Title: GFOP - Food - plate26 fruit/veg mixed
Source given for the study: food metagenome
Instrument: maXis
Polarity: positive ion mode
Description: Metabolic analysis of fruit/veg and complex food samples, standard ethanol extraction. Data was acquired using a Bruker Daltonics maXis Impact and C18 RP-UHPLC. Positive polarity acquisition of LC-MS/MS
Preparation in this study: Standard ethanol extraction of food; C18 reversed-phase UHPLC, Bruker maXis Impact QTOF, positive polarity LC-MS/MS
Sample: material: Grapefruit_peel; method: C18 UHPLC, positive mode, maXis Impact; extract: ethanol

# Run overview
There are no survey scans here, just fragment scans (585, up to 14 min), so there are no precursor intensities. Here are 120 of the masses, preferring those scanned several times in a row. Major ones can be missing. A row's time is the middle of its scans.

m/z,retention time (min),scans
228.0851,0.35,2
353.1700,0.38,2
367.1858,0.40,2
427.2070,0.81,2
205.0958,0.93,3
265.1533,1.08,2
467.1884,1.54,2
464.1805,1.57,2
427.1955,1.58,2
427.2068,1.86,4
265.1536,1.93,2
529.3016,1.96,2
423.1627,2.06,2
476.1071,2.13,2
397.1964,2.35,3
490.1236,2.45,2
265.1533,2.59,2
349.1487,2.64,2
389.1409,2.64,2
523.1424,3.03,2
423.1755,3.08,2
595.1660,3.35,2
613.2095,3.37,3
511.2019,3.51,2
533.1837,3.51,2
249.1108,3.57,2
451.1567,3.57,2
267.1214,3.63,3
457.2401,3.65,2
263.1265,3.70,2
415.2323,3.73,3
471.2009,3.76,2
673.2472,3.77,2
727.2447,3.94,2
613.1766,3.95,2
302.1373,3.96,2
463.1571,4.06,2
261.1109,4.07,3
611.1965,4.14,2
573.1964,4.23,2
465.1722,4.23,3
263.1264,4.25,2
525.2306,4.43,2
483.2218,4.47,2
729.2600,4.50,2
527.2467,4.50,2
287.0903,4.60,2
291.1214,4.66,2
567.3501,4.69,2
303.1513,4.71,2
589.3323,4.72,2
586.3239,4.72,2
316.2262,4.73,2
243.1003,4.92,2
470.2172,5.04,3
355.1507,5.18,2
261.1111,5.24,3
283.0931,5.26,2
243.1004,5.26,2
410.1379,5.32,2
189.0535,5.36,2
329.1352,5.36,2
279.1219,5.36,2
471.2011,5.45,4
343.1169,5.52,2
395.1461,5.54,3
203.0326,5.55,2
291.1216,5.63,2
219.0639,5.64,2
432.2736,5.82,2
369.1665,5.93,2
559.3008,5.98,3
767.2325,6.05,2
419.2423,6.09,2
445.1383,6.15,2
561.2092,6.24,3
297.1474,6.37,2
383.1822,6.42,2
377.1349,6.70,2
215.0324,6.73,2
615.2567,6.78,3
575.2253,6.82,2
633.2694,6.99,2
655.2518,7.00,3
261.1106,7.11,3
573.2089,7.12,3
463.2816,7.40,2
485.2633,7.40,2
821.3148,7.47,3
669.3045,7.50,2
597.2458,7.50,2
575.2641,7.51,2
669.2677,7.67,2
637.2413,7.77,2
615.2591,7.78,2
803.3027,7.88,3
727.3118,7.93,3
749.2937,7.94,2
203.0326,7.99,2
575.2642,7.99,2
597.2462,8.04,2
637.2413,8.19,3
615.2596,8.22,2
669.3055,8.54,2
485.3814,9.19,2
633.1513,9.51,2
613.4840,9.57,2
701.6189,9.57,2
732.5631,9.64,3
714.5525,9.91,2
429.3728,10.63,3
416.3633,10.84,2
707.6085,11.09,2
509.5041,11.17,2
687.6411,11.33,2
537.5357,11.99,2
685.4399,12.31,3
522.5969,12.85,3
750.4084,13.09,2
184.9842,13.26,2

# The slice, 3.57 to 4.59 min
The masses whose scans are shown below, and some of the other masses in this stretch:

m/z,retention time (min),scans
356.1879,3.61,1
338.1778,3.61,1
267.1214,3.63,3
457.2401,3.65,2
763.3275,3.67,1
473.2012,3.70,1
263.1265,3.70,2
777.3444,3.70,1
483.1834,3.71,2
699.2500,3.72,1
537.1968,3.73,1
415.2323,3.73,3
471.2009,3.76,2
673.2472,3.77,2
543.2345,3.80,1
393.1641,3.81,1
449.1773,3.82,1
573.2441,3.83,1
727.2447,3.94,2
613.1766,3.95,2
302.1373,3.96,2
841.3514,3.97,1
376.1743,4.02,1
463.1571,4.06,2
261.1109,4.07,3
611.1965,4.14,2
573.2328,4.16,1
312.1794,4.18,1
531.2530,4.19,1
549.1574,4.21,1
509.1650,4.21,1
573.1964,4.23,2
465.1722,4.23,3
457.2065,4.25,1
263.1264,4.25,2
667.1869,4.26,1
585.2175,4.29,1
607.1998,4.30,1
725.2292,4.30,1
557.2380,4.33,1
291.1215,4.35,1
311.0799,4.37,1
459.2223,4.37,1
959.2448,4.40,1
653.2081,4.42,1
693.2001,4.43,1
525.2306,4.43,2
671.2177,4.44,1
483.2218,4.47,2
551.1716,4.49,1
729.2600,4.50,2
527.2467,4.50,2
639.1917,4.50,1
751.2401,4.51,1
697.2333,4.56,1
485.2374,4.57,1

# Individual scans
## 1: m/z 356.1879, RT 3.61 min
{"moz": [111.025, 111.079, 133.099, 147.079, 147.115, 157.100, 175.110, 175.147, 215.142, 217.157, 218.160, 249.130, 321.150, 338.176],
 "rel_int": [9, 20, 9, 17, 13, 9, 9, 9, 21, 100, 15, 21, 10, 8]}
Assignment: Ion formula C18H30NO4S+; adduct and structure open.
Fragment ions:
m/z 111.025 C6H7S+
m/z 111.079 C7H11O+
m/z 133.099 C10H13+
m/z 147.079 C10H11O+
m/z 147.115 C11H15+
m/z 157.100 C12H13+
m/z 175.110 C12H15O+
m/z 175.147 C13H19+
m/z 215.142 C15H19O+
m/z 217.157 C15H21O+
m/z 249.130 C15H21OS+
m/z 321.150 C18H25O3S+ (loss of H2O + NH3)
m/z 338.176 C18H28NO3S+ (loss of H2O)

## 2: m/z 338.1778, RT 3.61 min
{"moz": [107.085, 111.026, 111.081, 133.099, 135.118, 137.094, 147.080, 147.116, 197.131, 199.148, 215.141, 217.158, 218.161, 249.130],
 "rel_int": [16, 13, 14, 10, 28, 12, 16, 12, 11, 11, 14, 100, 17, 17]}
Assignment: Ion formula C18H28NO3S+; adduct and structure open.
Fragment ions:
m/z 107.085 C8H11+
m/z 111.026 C6H7S+
m/z 111.081 C7H11O+
m/z 133.099 C10H13+
m/z 137.094 C9H13O+
m/z 147.080 C10H11O+
m/z 147.116 C11H15+
m/z 197.131 C15H17+
m/z 215.141 C15H19O+
m/z 217.158 C15H21O+
m/z 249.130 C15H21OS+ (loss of C3H7NO2)

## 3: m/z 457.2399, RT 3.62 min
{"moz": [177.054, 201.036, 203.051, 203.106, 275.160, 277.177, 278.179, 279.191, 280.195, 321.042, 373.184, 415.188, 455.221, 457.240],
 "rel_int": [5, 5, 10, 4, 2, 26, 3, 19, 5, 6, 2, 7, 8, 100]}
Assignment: C21H38NaO9+; most likely C21H38O9 as [M+Na]+. No structure assigned.
Fragment ions:
m/z 177.054 C10H9O3+
m/z 203.106 C13H15O2+
m/z 275.160 C15H24NaO3+
m/z 277.177 C15H26NaO3+
m/z 373.184 C18H29O8+
m/z 415.188 C18H32NaO9+ (loss of C3H6)
m/z 457.240 C21H38NaO9+ precursor

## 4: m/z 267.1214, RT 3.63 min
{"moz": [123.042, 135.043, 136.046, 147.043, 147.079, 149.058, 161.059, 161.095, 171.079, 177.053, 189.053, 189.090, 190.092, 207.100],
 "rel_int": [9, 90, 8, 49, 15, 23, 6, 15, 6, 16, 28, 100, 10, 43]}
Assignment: C14H19O5+; most likely C14H18O5 as [M+H]+. No structure assigned. Class: Coumarans.
Fragment ions:
m/z 123.042 C7H7O2+
m/z 135.043 C8H7O2+
m/z 147.043 C9H7O2+
m/z 147.079 C10H11O+
m/z 149.058 C9H9O2+
m/z 161.059 C10H9O2+
m/z 161.095 C11H13O+
m/z 171.079 C12H11O+
m/z 177.053 C10H9O3+ (loss of C4H10O2)
m/z 189.053 C11H9O3+
m/z 189.090 C12H13O2+ (loss of C2H6O3)
m/z 207.100 C12H15O3+ (loss of C2H4O2)
Chance of each structure for C14H18O5 [M+H]+:
0.33 CC(C)(O)C1Cc2c(ccc(CCC(=O)O)c2O)O1
0.08 CC1(C)Oc2cc(O)c(CCC(=O)O)cc2CC1O
0.05 CC(C)(O)C1Cc2ccc(CCC(=O)O)c(O)c2O1
0.04 CC(C)(O)C1Cc2cc(CCC(=O)O)c(O)cc2O1 (in silico)
0.50 other

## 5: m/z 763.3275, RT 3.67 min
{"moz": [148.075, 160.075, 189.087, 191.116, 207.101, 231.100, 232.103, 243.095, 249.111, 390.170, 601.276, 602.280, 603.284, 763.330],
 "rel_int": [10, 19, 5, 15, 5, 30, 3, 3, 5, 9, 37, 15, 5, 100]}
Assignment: Ion formula probably C41H48N4NaO9+.
Fragment ions:
m/z 148.075 C9H10NO+
m/z 160.075 C10H10NO+
m/z 191.116 C11H15N2O+
m/z 207.101 C12H15O3+
m/z 231.100 C14H15O3+
m/z 763.330 C41H48N4NaO9+ precursor

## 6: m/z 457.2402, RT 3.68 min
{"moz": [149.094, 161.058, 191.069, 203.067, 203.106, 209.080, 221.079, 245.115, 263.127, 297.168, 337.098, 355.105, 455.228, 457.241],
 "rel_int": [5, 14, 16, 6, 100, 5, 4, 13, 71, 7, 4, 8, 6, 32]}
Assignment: C21H38NaO9+; most likely C21H38O9 as [M+Na]+. No structure assigned. This scan alone may not settle the call.
Fragment ions:
m/z 149.094 C10H13O+
m/z 161.058 C10H9O2+
m/z 191.069 C11H11O3+
m/z 203.106 C13H15O2+
m/z 209.080 C11H13O4+
m/z 221.079 C12H13O4+
m/z 297.168 C16H25O5+
m/z 457.241 C21H38NaO9+ precursor

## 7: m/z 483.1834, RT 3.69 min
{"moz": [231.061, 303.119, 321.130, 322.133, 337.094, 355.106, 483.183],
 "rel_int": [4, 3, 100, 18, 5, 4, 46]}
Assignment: C21H32NaO11+; most likely C21H32O11 as [M+Na]+. No structure assigned.

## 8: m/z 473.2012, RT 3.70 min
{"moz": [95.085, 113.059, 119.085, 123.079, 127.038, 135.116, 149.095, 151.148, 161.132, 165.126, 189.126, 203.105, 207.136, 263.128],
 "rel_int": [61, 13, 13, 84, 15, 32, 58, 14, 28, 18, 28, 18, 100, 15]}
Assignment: C22H33O11+; most likely C22H32O11 as [M+H]+. No structure assigned.
Fragment ions:
m/z 95.085 C7H11+
m/z 113.059 C6H9O2+
m/z 119.085 C9H11+
m/z 123.079 C8H11O+
m/z 127.038 C6H7O3+
m/z 135.116 C10H15+
m/z 149.095 C10H13O+
m/z 151.148 C11H19+
m/z 161.132 C12H17+
m/z 165.126 C11H17O+
m/z 189.126 C13H17O+
m/z 203.105 C13H15O2+
m/z 207.136 C13H19O2+

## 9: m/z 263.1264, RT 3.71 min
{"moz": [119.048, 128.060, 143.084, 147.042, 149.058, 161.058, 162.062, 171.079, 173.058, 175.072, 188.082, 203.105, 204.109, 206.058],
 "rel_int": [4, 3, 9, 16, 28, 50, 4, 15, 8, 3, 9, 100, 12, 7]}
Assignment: Ion formula C15H19O4+; adduct and structure open.
Fragment ions:
m/z 143.084 C11H11+
m/z 147.042 C9H7O2+
m/z 149.058 C9H9O2+
m/z 161.058 C10H9O2+
m/z 171.079 C12H11O+ (loss of C3H8O3)
m/z 173.058 C11H9O2+ (loss of C4H10O2)
m/z 203.105 C13H15O2+ (loss of C2H4O2)

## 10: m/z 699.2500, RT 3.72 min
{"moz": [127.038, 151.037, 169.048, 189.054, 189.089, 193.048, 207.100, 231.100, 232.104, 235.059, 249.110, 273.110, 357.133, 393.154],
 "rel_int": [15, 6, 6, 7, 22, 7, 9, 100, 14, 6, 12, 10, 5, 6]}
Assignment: Ion formula probably C32H43O17+.
Fragment ions:
m/z 127.038 C6H7O3+
m/z 151.037 C8H7O3+
m/z 169.048 C8H9O4+
m/z 189.054 C11H9O3+
m/z 189.089 C12H13O2+
m/z 193.048 C10H9O4+
m/z 207.100 C12H15O3+
m/z 231.100 C14H15O3+
m/z 235.059 C12H11O5+
m/z 249.110 C14H17O4+
m/z 273.110 C16H17O4+

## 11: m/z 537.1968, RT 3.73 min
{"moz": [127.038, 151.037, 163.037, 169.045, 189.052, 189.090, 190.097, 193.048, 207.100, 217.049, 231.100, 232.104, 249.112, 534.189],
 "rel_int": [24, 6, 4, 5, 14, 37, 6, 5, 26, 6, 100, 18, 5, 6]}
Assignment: Ion formula probably C26H33O12+.
Fragment ions:
m/z 127.038 C6H7O3+
m/z 151.037 C8H7O3+
m/z 163.037 C9H7O3+
m/z 189.052 C11H9O3+
m/z 189.090 C12H13O2+
m/z 193.048 C10H9O4+
m/z 207.100 C12H15O3+
m/z 217.049 C12H9O4+
m/z 231.100 C14H15O3+
m/z 249.112 C14H17O4+

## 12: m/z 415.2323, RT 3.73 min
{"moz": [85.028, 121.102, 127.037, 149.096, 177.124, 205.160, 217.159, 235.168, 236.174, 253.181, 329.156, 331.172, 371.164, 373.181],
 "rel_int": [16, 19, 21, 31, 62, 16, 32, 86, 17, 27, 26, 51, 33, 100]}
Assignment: C21H35O8+; most likely C21H34O8 as [M+H]+. No structure assigned.
Fragment ions:
m/z 85.028 C4H5O2+
m/z 127.037 C6H7O3+
m/z 149.096 C10H13O+
m/z 177.124 C12H17O+
m/z 235.168 C15H23O2+
m/z 329.156 C16H25O7+ (loss of C5H10O)
m/z 331.172 C16H27O7+ (loss of C5H8O)
m/z 371.164 C18H27O8+ (loss of C3H8)
m/z 373.181 C18H29O8+ (loss of C3H6)

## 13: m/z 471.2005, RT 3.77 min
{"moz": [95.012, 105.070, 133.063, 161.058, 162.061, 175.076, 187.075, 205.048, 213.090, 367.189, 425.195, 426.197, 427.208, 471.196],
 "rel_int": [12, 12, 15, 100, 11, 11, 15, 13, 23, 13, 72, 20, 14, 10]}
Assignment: Level 3: C26H30O8 | [M+H]+ | Limonin or isomer | CC1(C)OC2CC(=O)OCC23C1CC(=O)C1(C)C3CCC2(C)C(c3ccoc3)OC(=O)C3OC321.
Fragment ions:
m/z 95.012 C5H3O2+
m/z 105.070 C8H9+
m/z 133.063 C9H9O+
m/z 161.058 C10H9O2+
m/z 187.075 C12H11O2+
m/z 205.048 C11H9O4+
m/z 213.090 C14H13O2+
m/z 367.189 C23H27O4+
m/z 425.195 C25H29O6+ (loss of CH2O2)
m/z 427.208 C25H31O6+ (loss of CO2)
m/z 471.196 C26H31O8+ precursor

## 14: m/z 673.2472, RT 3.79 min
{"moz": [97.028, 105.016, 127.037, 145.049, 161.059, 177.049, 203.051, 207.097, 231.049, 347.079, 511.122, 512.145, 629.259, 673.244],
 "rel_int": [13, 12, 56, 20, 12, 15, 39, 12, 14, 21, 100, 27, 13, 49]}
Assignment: C32H42NaO14+; most likely C32H42O14 as [M+Na]+. No structure assigned. This scan alone may not settle the call.
Fragment ions:
m/z 97.028 C5H5O2+
m/z 105.016 C3H5O4+
m/z 127.037 C6H7O3+
m/z 145.049 C6H9O4+
m/z 161.059 C10H9O2+
m/z 177.049 C8H10NaO3+
m/z 203.051 C6H12NaO6+
m/z 207.097 C10H16NaO3+
m/z 231.049 C9H11O7+
m/z 673.244 C32H42NaO14+ precursor
Chance of each structure for C32H42O14 [M+Na]+:
0.45 CC1(C)OC2CC(=O)OCC23C1CC(=O)C1(C)C3CCC(C)(C(OC2OC(CO)C(O)C(O)C2O)c2ccoc2)C12OC2C(=O)O
0.04 Ichangin 4-glucoside, CC(C)(O)C1CC(=O)C2(C)C(CCC3(C)C(c4ccoc4)OC(=O)C4OC432)C12COC(=O)CC2OC1OC(CO)C(O)C(O)C1O
0.51 other

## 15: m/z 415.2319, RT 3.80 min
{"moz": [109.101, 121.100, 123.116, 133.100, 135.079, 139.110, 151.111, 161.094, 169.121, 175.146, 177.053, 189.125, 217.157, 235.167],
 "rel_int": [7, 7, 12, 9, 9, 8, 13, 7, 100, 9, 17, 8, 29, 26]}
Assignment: C21H35O8+; most likely C21H34O8 as [M+H]+. No structure assigned.
Fragment ions:
m/z 109.101 C8H13+
m/z 121.100 C9H13+
m/z 123.116 C9H15+
m/z 133.100 C10H13+
m/z 135.079 C9H11O+
m/z 139.110 C9H15O+
m/z 151.111 C10H15O+
m/z 161.094 C11H13O+
m/z 169.121 C10H17O2+
m/z 175.146 C13H19+
m/z 177.053 C10H9O3+
m/z 189.125 C13H17O+
m/z 217.157 C15H21O+
m/z 235.167 C15H23O2+

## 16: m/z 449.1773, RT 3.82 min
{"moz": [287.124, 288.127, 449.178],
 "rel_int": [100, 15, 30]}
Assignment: C21H30NaO9+; most likely C21H30O9 as [M+Na]+. No structure assigned.
Fragment ions:
m/z 287.124 C15H20NaO4+
m/z 449.178 C21H30NaO9+ precursor

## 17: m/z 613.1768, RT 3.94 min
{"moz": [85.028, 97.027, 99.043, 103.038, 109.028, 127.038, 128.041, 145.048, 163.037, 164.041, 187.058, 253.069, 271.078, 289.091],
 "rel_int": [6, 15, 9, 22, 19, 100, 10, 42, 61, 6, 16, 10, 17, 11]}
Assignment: Ion formula C27H33O16+; adduct and structure open.
Fragment ions:
m/z 85.028 C4H5O2+
m/z 97.027 C5H5O2+
m/z 99.043 C5H7O2+
m/z 103.038 C4H7O3+
m/z 109.028 C6H5O2+
m/z 127.038 C6H7O3+
m/z 145.048 C6H9O4+
m/z 163.037 C9H7O3+
m/z 187.058 C8H11O5+
m/z 253.069 C12H13O6+
m/z 271.078 C12H15O7+
m/z 289.091 C12H17O8+

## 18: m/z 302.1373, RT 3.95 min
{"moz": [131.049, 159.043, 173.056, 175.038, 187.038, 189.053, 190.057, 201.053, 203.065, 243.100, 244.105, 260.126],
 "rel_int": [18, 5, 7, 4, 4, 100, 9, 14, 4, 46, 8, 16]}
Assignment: Ion formula C17H20NO4+; adduct and structure open.
Fragment ions:
m/z 131.049 C9H7O+
m/z 159.043 C10H7O2+
m/z 175.038 C10H7O3+
m/z 187.038 C11H7O3+
m/z 189.053 C11H9O3+
m/z 201.053 C12H9O3+
m/z 243.100 C15H15O3+ (loss of C2H5NO)
m/z 260.126 C15H18NO3+ (loss of C2H2O)

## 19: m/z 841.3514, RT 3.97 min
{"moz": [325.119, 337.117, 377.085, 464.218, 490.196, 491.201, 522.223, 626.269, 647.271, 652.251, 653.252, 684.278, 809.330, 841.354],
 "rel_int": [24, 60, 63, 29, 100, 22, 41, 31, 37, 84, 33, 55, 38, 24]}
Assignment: Tentatively COC(=O)C1C(=O)c2c([nH]c(Cc3[nH]c(C=O)c(C)c3CCOC3OC(CO)C(O)C(O)C3O)c2C)C1c1[nH]c(CC2NC(=O)C(C(O)CO)=C2C)c(C)c1CCC(=O)O or a related isomer (C41H52N4O15, [M+H]+).

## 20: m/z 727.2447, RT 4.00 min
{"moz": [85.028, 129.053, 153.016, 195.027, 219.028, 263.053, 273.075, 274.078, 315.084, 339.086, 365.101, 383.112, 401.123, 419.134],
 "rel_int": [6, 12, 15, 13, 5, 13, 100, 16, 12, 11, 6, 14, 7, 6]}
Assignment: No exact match. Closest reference: Theaflavanoside II, CC1OC(OC2C(Oc3cc(O)c4c(c3)OC(c3ccc(O)cc3)CC4=O)OC(COC3OCC(O)C(O)C3O)C(O)C2O)C(O)C(O)C1O ([M+H]+ 713.2287), shifted by +14.0157 (+CH2). Formula C33H42O18, [M+H]+. Treat the relationship as a lead only.
Fragment ions:
m/z 85.028 C4H5O2+
m/z 129.053 C6H9O3+
m/z 153.016 C7H5O4+
m/z 195.027 C9H7O5+
m/z 219.028 C11H7O5+
m/z 273.075 C15H13O5+
m/z 315.084 C17H15O6+

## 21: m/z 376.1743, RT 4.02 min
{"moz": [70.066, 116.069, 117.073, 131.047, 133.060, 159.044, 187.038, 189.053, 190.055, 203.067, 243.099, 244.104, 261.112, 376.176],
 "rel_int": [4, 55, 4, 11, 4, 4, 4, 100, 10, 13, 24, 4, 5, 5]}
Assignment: C20H26NO6+; most likely C20H25NO6 as [M+H]+. No structure assigned.
Fragment ions:
m/z 116.069 C5H10NO2+
m/z 131.047 C9H7O+
m/z 189.053 C11H9O3+
m/z 203.067 C12H11O3+
m/z 243.099 C15H15O3+
m/z 376.176 C20H26NO6+ precursor

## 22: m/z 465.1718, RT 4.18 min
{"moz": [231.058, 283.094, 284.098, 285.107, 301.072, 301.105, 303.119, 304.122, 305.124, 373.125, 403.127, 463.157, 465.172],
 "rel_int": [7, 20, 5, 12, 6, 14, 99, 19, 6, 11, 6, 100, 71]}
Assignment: C21H30NaO10+; most likely C21H30O10 as [M+Na]+. No structure assigned. This scan alone may not settle the call.
Fragment ions:
m/z 283.094 C15H16NaO4+
m/z 285.107 C15H18NaO4+
m/z 301.105 C15H18NaO5+
m/z 465.172 C21H30NaO10+ precursor

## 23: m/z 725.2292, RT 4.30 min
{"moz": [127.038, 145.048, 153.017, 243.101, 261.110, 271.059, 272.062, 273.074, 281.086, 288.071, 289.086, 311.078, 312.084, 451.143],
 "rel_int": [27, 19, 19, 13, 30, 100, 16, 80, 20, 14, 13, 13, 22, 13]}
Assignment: Tentatively Melitidin, CC1OC(OC2C(Oc3cc(O)c4c(c3)OC(c3ccc(O)cc3)CC4=O)OC(COC(=O)CC(C)(O)CC(=O)O)C(O)C2O)C(O)C(O)C1O or a related isomer (C33H40O18, [M+H]+). Class: Flavonoids.
Fragment ions:
m/z 127.038 C6H7O3+
m/z 145.048 C6H9O4+
m/z 153.017 C7H5O4+
m/z 243.101 C15H15O3+
m/z 261.110 C15H17O4+
m/z 271.059 C15H11O5+
m/z 273.074 C15H13O5+
m/z 281.086 C10H17O9+
m/z 289.086 C19H13O3+
m/z 451.143 C18H27O13+

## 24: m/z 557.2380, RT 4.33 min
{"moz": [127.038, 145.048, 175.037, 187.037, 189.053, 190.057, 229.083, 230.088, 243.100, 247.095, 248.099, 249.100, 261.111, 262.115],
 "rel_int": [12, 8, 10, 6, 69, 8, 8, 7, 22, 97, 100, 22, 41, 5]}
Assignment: Ion formula C30H37O10+; adduct and structure open. This scan alone may not settle the call.
Fragment ions:
m/z 127.038 C6H7O3+
m/z 145.048 C6H9O4+
m/z 175.037 C10H7O3+
m/z 187.037 C11H7O3+
m/z 189.053 C11H9O3+
m/z 229.083 C14H13O3+
m/z 243.100 C15H15O3+
m/z 247.095 C14H15O4+
m/z 261.111 C15H17O4+

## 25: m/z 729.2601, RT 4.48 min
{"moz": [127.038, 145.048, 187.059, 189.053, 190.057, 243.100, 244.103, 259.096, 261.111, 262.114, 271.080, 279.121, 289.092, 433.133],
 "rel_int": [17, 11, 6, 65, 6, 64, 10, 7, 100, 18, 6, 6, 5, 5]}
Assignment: Candidate ion formulas, none certain: C42H42NaO10+, score 0.26.

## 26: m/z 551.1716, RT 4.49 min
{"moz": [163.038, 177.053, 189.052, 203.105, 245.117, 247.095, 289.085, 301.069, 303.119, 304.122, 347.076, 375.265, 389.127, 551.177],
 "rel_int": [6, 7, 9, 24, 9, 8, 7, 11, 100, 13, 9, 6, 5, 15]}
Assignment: C24H32NaO13+; most likely C24H32O13 as [M+Na]+. No structure assigned. This scan alone may not settle the call.
Fragment ions:
m/z 163.038 C9H7O3+
m/z 177.053 C10H9O3+
m/z 203.105 C13H15O2+
m/z 245.117 C15H17O3+
m/z 247.095 C14H15O4+
m/z 301.069 C16H13O6+
m/z 389.127 C13H25O13+
Chance of each structure for C24H32O13 [M+Na]+:
0.11 CC(C=CC1(O)C2(C)COC1(C)CC(=O)C2)=CC(=O)OC1OC(COC(=O)CC(=O)O)C(O)C(O)C1O (in silico)
0.89 other

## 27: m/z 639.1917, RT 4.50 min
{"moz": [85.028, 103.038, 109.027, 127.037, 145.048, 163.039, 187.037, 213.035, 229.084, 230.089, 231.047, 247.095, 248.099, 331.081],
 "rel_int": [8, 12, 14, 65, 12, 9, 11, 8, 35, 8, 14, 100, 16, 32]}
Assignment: C29H35O16+; most likely C29H34O16 as [M+H]+. No structure assigned.
Fragment ions:
m/z 85.028 C4H5O2+
m/z 103.038 C4H7O3+
m/z 109.027 C6H5O2+
m/z 127.037 C6H7O3+
m/z 145.048 C6H9O4+
m/z 163.039 C9H7O3+
m/z 187.037 C11H7O3+
m/z 229.084 C14H13O3+
m/z 231.047 C9H11O7+
m/z 247.095 C14H15O4+
m/z 331.081 C17H15O7+

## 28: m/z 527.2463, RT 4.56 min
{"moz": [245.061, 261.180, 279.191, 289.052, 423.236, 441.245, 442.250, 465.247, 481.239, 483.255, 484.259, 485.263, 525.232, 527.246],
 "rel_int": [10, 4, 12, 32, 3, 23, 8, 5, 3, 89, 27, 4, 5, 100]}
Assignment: C24H40NaO11+; most likely C24H40O11 as [M+Na]+. No structure assigned. Class: Prenol lipids.
Fragment ions:
m/z 483.255 C23H40NaO9+ (loss of CO2)
m/z 527.246 C24H40NaO11+ precursor

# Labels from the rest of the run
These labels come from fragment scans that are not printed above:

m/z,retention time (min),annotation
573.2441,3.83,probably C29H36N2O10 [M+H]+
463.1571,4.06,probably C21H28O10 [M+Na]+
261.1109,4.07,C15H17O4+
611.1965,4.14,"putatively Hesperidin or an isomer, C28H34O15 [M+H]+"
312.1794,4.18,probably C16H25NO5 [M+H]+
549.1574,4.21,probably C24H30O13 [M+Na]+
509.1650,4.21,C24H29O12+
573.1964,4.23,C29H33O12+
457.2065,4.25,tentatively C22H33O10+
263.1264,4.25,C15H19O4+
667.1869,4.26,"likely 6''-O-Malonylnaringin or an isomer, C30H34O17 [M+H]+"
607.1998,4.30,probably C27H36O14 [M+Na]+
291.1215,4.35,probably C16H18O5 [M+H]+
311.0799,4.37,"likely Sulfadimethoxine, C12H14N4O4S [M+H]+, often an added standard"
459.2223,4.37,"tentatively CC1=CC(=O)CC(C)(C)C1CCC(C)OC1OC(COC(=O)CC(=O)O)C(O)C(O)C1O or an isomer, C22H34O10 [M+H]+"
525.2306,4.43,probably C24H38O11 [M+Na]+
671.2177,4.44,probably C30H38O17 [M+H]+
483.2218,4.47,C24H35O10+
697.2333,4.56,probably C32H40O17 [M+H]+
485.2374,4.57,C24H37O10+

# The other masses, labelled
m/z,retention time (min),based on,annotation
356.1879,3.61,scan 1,C18H30NO4S+
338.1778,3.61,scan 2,C18H28NO3S+
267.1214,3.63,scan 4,probably C14H18O5 [M+H]+
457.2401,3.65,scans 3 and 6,probably C21H38O9 [M+Na]+
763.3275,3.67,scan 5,tentatively C41H48N4NaO9+
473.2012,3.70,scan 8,probably C22H32O11 [M+H]+
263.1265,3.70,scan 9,C15H19O4+
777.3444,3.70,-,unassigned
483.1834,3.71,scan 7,probably C21H32O11 [M+Na]+
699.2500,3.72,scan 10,tentatively C32H43O17+
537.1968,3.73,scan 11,tentatively C26H33O12+
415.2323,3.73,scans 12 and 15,probably C21H34O8 [M+H]+
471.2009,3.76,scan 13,"tentatively Limonin or an isomer, C26H30O8 [M+H]+"
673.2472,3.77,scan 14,probably C32H42O14 [M+Na]+
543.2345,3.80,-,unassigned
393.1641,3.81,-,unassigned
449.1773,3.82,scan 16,probably C21H30O9 [M+Na]+
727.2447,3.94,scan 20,probably C33H42O18 [M+H]+
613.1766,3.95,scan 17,C27H33O16+
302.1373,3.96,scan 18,C17H20NO4+
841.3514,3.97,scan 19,"tentatively COC(=O)C1C(=O)c2c([nH]c(Cc3[nH]c(C=O)c(C)c3CCOC3OC(CO)C(O)C(O)C3O)c2C)C1c1[nH]c(CC2NC(=O)C(C(O)CO)=C2C)c(C)c1CCC(=O)O or an isomer, C41H52N4O15 [M+H]+"
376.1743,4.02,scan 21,probably C20H25NO6 [M+H]+
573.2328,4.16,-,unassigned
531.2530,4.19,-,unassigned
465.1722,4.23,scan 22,probably C21H30O10 [M+Na]+
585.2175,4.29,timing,probably [M+H]+ of the molecule that gives 607.1998 (C27H36O14)
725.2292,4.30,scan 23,"tentatively Melitidin or an isomer, C33H40O18 [M+H]+"
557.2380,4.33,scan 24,probably C30H37O10+
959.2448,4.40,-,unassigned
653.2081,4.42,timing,probably [M+H-H2O]+ of the molecule that gives 671.2177 (C30H38O17)
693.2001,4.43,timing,probably [M+Na]+ of the molecule that gives 671.2177 (C30H38O17)
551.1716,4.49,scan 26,probably C24H32O13 [M+Na]+
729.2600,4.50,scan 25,unassigned
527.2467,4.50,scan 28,probably C24H40O11 [M+Na]+
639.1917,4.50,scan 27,probably C29H34O16 [M+H]+
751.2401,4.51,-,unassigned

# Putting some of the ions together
- At 4.30 min, 2 masses probably come from one molecule, C27H36O14: 607.1998 [M+Na]+ and 585.2175 [M+H]+.
- At 4.44 min, 3 masses probably come from one molecule, C30H38O17: 671.2177 [M+H]+, 693.2001 [M+Na]+ and 653.2081 [M+H-H2O]+.